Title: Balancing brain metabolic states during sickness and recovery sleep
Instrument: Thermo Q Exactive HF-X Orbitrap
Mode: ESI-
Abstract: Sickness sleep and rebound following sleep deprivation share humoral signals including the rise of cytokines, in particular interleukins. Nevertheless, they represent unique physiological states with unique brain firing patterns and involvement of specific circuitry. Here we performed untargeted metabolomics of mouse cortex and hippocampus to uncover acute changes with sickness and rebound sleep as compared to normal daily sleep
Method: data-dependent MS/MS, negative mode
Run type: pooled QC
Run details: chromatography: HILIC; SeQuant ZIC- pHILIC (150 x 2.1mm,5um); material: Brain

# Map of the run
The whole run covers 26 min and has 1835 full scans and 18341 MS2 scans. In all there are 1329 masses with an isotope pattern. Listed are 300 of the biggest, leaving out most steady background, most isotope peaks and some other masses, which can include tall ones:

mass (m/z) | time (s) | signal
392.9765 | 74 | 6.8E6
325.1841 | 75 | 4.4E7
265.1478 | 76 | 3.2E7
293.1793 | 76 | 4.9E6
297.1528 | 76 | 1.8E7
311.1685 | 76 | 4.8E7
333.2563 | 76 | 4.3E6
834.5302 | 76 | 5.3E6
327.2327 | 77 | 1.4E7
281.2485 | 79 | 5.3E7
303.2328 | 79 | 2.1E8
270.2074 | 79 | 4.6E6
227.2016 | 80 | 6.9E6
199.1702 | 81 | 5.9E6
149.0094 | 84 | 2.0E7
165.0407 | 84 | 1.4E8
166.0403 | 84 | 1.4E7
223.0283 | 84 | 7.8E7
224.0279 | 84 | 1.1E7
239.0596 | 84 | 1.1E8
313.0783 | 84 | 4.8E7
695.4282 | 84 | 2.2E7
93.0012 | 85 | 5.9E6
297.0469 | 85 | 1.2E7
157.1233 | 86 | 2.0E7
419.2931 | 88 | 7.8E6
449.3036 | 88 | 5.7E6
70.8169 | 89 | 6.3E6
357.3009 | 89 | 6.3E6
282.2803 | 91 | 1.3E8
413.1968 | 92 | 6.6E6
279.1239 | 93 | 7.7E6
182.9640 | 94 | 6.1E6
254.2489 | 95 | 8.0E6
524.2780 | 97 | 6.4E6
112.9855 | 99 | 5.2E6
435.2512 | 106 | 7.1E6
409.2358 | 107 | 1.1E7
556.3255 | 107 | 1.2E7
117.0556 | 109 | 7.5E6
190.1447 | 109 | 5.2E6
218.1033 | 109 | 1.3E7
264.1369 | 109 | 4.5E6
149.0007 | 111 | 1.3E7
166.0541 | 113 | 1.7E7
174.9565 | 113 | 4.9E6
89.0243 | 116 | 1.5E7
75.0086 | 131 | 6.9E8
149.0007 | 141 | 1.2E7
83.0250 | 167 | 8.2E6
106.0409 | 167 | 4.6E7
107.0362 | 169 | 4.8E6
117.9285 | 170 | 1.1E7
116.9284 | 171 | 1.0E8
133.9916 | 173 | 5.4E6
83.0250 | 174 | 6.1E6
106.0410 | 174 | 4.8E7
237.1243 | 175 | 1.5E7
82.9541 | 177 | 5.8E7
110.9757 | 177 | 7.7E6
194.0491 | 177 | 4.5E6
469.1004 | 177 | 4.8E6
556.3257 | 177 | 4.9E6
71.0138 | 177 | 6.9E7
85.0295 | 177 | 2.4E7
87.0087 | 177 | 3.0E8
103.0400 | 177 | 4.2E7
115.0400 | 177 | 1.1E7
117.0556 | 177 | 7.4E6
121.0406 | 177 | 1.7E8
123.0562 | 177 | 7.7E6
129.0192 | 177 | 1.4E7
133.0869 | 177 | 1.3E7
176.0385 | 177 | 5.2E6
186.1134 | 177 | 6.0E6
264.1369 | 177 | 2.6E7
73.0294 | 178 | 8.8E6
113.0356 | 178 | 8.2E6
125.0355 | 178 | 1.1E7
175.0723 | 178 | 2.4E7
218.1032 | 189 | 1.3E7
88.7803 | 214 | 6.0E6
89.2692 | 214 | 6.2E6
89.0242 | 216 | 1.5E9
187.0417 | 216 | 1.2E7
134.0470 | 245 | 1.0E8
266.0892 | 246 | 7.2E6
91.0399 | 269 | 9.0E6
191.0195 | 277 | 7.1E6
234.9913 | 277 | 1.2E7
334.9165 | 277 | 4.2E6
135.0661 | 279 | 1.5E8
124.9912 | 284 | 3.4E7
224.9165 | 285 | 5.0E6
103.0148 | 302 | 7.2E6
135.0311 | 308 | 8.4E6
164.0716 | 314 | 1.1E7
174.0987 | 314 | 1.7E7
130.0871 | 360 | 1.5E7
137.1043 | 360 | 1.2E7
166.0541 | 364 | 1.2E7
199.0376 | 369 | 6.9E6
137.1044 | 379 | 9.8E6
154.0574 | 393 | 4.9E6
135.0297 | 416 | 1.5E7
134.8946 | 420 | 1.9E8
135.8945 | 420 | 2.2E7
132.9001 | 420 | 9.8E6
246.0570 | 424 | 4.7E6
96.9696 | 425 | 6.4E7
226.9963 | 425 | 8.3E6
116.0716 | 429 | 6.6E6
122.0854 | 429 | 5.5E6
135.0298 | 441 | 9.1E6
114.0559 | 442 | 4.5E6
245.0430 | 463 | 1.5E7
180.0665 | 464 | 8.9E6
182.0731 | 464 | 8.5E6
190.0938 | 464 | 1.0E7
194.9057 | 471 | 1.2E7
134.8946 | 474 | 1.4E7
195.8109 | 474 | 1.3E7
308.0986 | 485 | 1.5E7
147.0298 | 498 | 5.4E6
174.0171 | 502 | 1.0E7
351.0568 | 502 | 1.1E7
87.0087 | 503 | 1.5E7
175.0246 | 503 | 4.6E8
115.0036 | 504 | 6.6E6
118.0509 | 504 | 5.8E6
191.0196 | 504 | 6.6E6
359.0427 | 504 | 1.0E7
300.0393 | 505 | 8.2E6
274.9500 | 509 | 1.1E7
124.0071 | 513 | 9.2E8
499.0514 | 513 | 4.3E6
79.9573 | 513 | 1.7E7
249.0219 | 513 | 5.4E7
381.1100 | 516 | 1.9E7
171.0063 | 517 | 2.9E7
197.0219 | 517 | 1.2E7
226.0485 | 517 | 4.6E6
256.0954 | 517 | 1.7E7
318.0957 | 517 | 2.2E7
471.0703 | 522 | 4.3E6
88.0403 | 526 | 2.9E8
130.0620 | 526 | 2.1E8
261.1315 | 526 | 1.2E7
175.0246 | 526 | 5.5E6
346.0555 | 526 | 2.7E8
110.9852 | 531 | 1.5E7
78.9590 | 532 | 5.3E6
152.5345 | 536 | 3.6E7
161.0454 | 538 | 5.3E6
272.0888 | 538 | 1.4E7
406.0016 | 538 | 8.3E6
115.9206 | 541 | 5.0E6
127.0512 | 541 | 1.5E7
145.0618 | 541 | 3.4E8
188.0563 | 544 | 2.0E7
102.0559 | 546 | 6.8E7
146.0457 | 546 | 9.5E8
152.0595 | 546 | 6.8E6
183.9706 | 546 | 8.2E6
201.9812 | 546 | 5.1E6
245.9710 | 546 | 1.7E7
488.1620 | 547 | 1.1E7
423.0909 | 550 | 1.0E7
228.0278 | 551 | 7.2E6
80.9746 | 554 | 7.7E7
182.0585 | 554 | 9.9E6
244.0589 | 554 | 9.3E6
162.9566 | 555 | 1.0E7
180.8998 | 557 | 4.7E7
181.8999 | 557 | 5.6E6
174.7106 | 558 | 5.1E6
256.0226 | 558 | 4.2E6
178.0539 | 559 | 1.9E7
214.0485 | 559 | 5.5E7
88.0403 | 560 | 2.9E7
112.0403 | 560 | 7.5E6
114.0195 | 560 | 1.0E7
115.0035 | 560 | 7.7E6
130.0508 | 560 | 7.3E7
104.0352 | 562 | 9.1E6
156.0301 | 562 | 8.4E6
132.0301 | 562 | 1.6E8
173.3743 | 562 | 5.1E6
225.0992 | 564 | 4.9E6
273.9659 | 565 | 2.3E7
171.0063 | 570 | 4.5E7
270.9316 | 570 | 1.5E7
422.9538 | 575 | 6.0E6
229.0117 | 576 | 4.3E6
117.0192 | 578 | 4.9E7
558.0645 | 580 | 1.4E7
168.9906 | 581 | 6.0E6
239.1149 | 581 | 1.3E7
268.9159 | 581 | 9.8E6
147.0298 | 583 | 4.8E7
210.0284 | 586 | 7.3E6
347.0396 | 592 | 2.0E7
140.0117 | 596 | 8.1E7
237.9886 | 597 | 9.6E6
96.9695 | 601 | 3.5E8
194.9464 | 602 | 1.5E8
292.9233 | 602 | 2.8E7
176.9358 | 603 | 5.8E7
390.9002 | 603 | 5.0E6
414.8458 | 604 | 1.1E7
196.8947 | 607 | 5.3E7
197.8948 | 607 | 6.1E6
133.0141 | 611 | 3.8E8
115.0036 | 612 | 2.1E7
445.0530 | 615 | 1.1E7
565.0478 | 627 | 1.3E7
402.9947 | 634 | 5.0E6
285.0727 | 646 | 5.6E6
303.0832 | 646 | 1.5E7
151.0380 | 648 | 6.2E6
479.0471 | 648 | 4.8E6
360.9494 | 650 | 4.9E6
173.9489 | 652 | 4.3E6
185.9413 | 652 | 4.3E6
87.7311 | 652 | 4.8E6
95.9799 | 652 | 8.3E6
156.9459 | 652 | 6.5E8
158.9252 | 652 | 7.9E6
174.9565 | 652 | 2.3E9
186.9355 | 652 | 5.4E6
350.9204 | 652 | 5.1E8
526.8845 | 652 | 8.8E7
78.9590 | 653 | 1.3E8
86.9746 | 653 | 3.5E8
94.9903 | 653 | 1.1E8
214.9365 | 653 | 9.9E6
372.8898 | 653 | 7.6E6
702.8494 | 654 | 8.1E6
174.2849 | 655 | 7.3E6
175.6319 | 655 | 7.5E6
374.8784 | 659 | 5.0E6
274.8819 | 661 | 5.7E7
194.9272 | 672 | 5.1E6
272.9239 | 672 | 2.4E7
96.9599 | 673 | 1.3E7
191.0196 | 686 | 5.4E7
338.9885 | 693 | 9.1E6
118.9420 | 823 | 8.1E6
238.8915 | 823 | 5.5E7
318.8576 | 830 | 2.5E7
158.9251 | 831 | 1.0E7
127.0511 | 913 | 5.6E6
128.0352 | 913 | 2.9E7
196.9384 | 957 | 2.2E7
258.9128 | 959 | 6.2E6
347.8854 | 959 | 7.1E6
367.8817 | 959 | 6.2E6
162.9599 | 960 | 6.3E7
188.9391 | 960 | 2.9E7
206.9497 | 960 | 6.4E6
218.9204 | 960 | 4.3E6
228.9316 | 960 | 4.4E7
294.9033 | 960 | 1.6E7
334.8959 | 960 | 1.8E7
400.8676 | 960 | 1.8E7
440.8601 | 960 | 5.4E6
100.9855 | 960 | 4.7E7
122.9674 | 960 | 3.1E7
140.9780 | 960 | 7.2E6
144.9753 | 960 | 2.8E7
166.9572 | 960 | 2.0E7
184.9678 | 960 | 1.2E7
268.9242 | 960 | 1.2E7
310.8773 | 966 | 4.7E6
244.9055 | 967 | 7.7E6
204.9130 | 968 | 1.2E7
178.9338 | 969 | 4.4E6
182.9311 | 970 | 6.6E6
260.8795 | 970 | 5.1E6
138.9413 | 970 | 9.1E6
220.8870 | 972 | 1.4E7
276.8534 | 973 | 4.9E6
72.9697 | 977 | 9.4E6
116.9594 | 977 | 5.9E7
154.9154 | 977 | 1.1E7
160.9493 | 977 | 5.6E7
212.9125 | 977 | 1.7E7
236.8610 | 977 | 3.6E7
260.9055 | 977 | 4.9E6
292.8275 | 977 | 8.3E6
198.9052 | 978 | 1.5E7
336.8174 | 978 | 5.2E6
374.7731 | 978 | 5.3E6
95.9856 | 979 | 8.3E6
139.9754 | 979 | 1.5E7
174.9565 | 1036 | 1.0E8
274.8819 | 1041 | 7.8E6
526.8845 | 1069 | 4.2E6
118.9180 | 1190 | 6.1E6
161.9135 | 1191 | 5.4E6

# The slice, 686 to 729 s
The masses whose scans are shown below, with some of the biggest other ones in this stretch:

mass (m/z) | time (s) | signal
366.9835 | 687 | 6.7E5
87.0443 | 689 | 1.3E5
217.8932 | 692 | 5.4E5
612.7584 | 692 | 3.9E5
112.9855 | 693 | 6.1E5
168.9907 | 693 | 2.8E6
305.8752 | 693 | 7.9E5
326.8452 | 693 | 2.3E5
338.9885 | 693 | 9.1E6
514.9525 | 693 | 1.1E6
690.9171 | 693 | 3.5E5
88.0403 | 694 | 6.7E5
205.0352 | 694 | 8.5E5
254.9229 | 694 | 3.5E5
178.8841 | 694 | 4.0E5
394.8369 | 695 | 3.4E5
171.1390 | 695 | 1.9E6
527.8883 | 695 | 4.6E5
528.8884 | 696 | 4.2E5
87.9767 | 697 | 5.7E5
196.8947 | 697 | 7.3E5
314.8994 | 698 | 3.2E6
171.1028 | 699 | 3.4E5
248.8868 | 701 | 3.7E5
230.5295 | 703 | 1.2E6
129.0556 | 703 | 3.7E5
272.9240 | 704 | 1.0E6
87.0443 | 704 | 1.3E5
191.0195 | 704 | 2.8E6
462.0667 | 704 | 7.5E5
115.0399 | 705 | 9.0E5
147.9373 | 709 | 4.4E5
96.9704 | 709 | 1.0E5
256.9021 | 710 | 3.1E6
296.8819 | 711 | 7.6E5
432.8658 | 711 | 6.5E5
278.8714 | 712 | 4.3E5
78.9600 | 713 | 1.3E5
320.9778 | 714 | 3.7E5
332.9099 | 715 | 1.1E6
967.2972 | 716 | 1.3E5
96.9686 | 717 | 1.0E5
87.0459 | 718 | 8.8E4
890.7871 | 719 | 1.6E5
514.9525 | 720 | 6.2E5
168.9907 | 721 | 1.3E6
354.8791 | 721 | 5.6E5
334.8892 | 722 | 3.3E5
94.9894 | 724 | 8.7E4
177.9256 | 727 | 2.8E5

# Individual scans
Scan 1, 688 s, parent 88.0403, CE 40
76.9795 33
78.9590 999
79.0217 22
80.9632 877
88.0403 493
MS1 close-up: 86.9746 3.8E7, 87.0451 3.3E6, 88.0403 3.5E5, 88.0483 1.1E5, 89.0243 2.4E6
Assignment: Best ion formula, uncertain: C3H6NO2-. A better scan would help confirm this. Some main peaks are unassigned, so the spectrum may be mixed. The spectrum may be mixed.

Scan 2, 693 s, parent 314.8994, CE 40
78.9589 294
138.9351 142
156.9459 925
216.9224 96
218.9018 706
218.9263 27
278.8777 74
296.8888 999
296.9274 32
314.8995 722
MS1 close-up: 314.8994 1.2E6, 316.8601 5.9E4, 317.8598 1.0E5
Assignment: Likely inorganic or metal-containing ion. (p = 0.80)

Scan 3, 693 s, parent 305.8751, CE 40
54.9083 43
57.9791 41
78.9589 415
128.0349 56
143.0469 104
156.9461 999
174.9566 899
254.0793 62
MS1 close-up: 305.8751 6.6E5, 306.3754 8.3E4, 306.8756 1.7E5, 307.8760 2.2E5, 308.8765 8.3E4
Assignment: Likely inorganic or metal-containing ion. (p = 0.80)

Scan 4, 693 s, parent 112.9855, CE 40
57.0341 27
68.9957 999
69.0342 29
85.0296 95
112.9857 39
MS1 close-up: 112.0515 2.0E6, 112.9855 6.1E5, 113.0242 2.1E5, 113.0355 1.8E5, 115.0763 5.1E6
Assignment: Tentatively Trifluoroacetic acid, O=C(O)C(F)(F)F or a related isomer (C2HF3O2, [M-H]-). (p = 0.52).
Assigned peaks:
- 112.9857 = C2F3O2- precursor
- 68.9957 = CF3-
Candidates for C2HF3O2 [M-H]-, with the chance of each:
- 49% Trifluoroacetic acid, O=C(O)C(F)(F)F
- 51% something else

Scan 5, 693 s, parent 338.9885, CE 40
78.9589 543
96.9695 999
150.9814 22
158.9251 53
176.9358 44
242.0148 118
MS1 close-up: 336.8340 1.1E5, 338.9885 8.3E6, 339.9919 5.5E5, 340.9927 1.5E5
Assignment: The ion is C6H13O12P2-. (p = 1.00).
Assigned peaks:
- 96.9695 = H2O4P-
- 78.9589 = O3P-

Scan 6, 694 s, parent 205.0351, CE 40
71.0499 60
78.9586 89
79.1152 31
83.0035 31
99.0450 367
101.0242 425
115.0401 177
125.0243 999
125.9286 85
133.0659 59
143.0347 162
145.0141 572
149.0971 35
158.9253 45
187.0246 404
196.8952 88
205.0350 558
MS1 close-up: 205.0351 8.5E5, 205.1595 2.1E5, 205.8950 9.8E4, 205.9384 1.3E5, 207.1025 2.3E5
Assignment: The ion is C7H9O7-. (p = 1.00).
Assigned peaks:
- 205.0350 = C7H9O7- precursor
- 187.0246 = C7H7O6-
- 145.0141 = C5H5O5-
- 143.0347 = C6H7O4-
- 125.0243 = C6H5O3-
- 115.0401 = C5H7O3-
- 101.0242 = C4H5O3-
- 99.0450 = C5H7O2-
- 71.0499 = C4H7O-

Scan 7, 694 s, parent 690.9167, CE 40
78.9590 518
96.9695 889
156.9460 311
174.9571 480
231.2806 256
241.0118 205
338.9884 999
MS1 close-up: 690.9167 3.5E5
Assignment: Likely inorganic or metal-containing ion. (p = 0.80)

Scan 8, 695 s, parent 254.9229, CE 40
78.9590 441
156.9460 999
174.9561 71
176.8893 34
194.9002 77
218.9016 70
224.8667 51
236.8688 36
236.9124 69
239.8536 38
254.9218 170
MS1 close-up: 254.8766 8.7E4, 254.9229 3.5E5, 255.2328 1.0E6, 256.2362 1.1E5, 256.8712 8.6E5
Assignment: Ion CH6O9P3-, likely [M-H]- of CH7O9P3; structure open. (p = 0.95).
Assigned peaks:
- 254.9218 = CH6O9P3- precursor
- 236.9124 = CH4O8P3-
- 218.9016 = CH2O7P3-
- 174.9561 = CH5O6P2-
- 156.9460 = CH3O5P2-
- 78.9590 = O3P-
Candidates for CH7O9P3 [M-H]-, with the chance of each:
- 10% diphosphonomethylphosphonic acid, O=P(O)(O)C(P(=O)(O)O)P(=O)(O)O
- 90% something else

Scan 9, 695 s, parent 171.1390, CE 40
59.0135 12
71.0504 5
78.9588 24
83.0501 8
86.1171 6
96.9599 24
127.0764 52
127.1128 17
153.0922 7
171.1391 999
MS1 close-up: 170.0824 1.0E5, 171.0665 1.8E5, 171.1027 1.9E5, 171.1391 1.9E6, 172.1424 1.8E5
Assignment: Ion C10H19O2-, likely [M-H]- of C10H20O2; structure open. (p = 0.98).
Assigned peaks:
- 171.1391 = C10H19O2- precursor
- 127.1128 = C8H15O-
- 127.0764 = C7H11O2-
- 83.0501 = C5H7O-
- 71.0504 = C4H7O-
- 59.0135 = C2H3O2-

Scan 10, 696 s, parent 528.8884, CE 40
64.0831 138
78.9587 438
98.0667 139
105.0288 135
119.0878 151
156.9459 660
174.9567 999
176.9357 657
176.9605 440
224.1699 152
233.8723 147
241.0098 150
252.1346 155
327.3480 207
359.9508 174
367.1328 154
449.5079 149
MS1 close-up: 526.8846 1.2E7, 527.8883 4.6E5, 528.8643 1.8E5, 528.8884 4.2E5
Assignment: Likely inorganic or metal-containing ion. A better scan would help confirm this. (p = 0.78)

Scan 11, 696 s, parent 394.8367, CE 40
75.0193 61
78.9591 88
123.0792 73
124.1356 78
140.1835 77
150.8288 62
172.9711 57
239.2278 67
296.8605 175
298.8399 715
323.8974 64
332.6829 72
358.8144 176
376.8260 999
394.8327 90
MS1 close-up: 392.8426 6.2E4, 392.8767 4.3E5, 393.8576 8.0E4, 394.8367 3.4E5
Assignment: Likely inorganic or metal-containing ion. (p = 0.80)

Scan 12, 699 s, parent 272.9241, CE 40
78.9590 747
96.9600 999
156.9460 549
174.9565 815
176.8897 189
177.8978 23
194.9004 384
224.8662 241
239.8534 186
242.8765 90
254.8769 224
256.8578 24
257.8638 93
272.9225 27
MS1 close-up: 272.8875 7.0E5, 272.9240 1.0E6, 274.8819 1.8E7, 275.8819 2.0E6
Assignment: Likely inorganic or metal-containing ion. (p = 0.80)

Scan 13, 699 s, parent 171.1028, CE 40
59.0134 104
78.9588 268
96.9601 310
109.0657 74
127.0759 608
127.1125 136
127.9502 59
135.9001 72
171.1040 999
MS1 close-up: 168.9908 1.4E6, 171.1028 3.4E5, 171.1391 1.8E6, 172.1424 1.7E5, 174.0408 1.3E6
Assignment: The ion is C9H15O3-. (p = 0.99).
Assigned peaks:
- 171.1040 = C9H15O3- precursor
- 127.1125 = C8H15O-
- 127.0759 = C7H11O2-
- 109.0657 = C7H9O-
- 59.0134 = C2H3O2-

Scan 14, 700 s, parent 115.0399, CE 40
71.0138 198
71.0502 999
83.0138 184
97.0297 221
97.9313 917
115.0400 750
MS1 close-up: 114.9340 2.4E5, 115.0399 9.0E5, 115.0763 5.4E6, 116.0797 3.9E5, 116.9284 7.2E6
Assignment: Ion C5H7O3-, likely [M-H]- of C5H8O3; structure open. (p = 0.95).
Assigned peaks:
- 115.0400 = C5H7O3- precursor
- 97.0297 = C5H5O2-
- 83.0138 = C4H3O2-
- 71.0502 = C4H7O-
- 71.0138 = C3H3O2-

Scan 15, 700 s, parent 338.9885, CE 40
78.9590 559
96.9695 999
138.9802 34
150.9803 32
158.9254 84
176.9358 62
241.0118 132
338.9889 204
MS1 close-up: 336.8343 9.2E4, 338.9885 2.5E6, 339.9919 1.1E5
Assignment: Ion C6H13O12P2-, likely [M-H]- of C6H14O12P2; structure open. (p = 0.99). Likely class: Organooxygen compounds.
Assigned peaks:
- 338.9889 = C6H13O12P2- precursor
- 241.0118 = C6H10O8P-
- 96.9695 = H2O4P-
- 78.9590 = O3P-

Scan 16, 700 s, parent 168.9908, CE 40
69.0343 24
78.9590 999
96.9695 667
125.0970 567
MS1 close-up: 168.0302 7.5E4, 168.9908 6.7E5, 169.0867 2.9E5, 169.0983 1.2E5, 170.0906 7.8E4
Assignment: Ion C3H6O6P-, likely [M-H]- of C3H7O6P; structure open. (p = 0.97).
Assigned peaks:
- 96.9695 = H2O4P-
- 78.9590 = O3P-
Candidates for C3H7O6P [M-H]-, with the chance of each:
- 45% Glyceraldehyde 3-phosphate, O=CC(O)COP(=O)(O)O
- 55% something else

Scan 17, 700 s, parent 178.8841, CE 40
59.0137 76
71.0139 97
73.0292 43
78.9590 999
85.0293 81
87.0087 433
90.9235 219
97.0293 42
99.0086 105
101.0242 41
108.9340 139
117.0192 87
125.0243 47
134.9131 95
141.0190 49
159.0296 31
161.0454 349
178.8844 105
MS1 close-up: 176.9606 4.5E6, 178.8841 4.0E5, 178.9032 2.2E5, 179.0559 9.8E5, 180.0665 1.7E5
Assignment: No formula scored well. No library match. The spectrum may be mixed.

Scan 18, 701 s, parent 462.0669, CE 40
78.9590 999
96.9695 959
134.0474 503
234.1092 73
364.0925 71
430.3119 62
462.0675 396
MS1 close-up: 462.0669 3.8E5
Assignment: [M-H]- of C14H18N5O11P: N(6)-(1,2-dicarboxyethyl)-AMP, O=C(O)CC(Nc1ncnc2c1ncn2C1OC(COP(=O)(O)O)C(O)C1O)C(=O)O. (p = 0.91).
Assigned peaks:
- 462.0675 = C14H17N5O11P- precursor
- 134.0474 = C5H4N5- deprotonated adenine
- 96.9695 = H2O4P- dihydrogen phosphate
- 78.9590 = O3P- metaphosphate
Candidates for C14H18N5O11P [M-H]-, with the chance of each:
- 91% N(6)-(1,2-dicarboxyethyl)-AMP, O=C(O)CC(Nc1ncnc2c1ncn2C1OC(COP(=O)(O)O)C(O)C1O)C(=O)O
- 9% something else

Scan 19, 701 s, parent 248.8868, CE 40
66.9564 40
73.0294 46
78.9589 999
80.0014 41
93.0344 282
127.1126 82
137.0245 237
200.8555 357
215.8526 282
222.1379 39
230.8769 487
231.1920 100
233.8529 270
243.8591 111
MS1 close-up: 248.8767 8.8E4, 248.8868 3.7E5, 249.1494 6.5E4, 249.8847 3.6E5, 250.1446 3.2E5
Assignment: Likely inorganic or metal-containing ion. (p = 0.80)

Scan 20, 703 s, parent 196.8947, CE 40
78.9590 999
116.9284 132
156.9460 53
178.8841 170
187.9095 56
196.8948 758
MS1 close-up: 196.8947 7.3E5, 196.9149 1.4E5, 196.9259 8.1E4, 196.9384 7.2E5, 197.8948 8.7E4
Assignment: Likely inorganic or metal-containing ion. (p = 0.80) The spectrum may be mixed.

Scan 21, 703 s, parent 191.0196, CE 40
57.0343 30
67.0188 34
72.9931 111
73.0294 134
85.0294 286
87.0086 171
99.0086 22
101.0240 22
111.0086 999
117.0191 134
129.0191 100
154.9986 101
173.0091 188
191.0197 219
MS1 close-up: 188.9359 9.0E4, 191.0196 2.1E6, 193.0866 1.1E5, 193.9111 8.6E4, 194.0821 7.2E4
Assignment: [M-H]- of C6H8O7: Citric acid, O=C(O)CC(O)(CC(=O)O)C(=O)O. (p = 0.91).
Assigned peaks:
- 191.0197 = C6H7O7- precursor
- 173.0091 = C6H5O6-
- 129.0191 = C5H5O4-
- 117.0191 = C4H5O4-
- 111.0086 = C5H3O3-
- 87.0086 = C3H3O3-
- 85.0294 = C4H5O2-
- 73.0294 = C3H5O2-
- 72.9931 = C2HO3-
Candidates for C6H8O7 [M-H]-, with the chance of each:
- 91% Citric acid, O=C(O)CC(O)(CC(=O)O)C(=O)O
- 9% something else

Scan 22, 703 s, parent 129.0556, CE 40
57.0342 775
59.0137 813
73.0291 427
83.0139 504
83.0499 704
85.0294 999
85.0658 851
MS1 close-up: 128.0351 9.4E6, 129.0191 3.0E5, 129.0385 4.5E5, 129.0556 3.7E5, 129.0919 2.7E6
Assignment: The ion is C6H9O3-. (p = 1.00).
Assigned peaks:
- 85.0658 = C5H9O-
- 85.0294 = C4H5O2-
- 83.0499 = C5H7O-
- 83.0139 = C4H3O2-
- 73.0291 = C3H5O2-
- 59.0137 = C2H3O2-
- 57.0342 = C3H5O-

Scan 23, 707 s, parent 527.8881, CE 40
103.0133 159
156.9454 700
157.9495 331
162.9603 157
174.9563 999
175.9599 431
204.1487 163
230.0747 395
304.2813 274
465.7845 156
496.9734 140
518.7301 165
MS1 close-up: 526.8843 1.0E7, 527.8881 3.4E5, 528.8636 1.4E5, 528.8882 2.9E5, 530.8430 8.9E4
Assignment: Likely inorganic or metal-containing ion. (p = 0.80)

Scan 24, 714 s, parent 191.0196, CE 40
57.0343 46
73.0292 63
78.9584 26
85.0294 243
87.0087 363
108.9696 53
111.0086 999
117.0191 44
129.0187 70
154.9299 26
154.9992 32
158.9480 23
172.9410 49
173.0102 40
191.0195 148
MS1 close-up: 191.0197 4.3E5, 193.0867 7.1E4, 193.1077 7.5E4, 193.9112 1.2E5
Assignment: Citric acid, C6H8O7, [M-H]-, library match (level 2). SMILES O=C(O)CC(O)(CC(=O)O)C(=O)O.
Assigned peaks:
- 191.0195 = C6H7O7- precursor
- 129.0187 = C5H5O4-
- 111.0086 = C5H3O3-
- 87.0087 = C3H3O3-
- 85.0294 = C4H5O2-
- 57.0343 = C3H5O-

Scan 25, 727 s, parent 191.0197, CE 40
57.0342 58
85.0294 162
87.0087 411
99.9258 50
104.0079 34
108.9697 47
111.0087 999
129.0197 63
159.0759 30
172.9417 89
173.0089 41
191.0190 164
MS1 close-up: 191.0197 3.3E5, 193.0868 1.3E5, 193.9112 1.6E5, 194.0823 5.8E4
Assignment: [M-H]- of Citric acid (C6H8O7); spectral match. O=C(O)CC(O)(CC(=O)O)C(=O)O.
Assigned peaks:
- 191.0190 = C6H7O7- precursor
- 173.0089 = C6H5O6-
- 129.0197 = C5H5O4-
- 111.0087 = C5H3O3-
- 87.0087 = C3H3O3-
- 85.0294 = C4H5O2-
- 57.0342 = C3H5O-

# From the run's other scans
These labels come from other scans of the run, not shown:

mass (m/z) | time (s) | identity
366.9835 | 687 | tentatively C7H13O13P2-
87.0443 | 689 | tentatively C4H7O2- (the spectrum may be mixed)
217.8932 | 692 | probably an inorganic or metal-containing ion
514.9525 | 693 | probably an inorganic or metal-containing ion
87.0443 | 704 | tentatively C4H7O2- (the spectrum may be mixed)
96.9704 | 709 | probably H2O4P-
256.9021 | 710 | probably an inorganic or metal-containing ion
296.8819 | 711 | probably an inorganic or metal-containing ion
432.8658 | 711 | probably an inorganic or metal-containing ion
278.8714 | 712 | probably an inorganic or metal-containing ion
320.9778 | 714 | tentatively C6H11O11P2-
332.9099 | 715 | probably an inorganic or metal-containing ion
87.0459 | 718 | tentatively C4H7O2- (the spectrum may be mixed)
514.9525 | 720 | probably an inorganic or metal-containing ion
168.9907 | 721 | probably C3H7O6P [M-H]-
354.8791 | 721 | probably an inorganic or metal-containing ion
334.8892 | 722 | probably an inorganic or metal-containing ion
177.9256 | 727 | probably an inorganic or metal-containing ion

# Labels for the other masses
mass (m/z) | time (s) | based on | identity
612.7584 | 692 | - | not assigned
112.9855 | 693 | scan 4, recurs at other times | tentatively Trifluoroacetic acid or an isomer, C2HF3O2 [M-H]-, usually a lab contaminant (perhaps background, or a peak's tail)
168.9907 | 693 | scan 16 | probably C3H7O6P [M-H]-
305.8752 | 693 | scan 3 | probably an inorganic or metal-containing ion
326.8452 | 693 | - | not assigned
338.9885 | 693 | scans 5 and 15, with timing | probably [2M-H]- of the molecule that gives 168.9907 (C3H7O6P)
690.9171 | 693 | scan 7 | probably an inorganic or metal-containing ion
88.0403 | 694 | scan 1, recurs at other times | tentatively C3H6NO2- (the spectrum may be mixed) (perhaps background, or a peak's tail)
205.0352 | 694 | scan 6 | C7H9O7-
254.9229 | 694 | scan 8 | probably CH7O9P3 [M-H]-
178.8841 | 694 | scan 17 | not assigned
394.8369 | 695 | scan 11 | probably an inorganic or metal-containing ion
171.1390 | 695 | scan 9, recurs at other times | probably C10H20O2 [M-H]- (perhaps background, or a peak's tail)
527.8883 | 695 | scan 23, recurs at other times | probably an inorganic or metal-containing ion (perhaps background, or a peak's tail)
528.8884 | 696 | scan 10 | probably an inorganic or metal-containing ion
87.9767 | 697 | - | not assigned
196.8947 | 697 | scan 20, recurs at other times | probably an inorganic or metal-containing ion (perhaps background, or a peak's tail)
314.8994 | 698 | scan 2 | probably an inorganic or metal-containing ion
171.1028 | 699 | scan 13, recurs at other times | C9H15O3- (perhaps background, or a peak's tail)
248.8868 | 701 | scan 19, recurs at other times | probably an inorganic or metal-containing ion (perhaps background, or a peak's tail)
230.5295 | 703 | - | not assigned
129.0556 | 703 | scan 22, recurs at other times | C6H9O3- (perhaps background, or a peak's tail)
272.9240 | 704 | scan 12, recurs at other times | probably an inorganic or metal-containing ion (perhaps background, or a peak's tail)
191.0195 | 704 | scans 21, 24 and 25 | Citric acid, C6H8O7 [M-H]-
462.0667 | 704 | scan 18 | N(6)-(1,2-dicarboxyethyl)-AMP, C14H18N5O11P [M-H]-
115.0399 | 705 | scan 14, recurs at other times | probably C5H8O3 [M-H]- (perhaps background, or a peak's tail)
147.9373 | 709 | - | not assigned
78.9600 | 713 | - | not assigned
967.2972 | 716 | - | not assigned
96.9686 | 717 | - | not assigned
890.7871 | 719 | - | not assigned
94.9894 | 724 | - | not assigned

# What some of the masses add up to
- At 693 s, 2 masses probably come from one molecule, C3H7O6P: 168.9907 [M-H]- and 338.9885 [2M-H]-.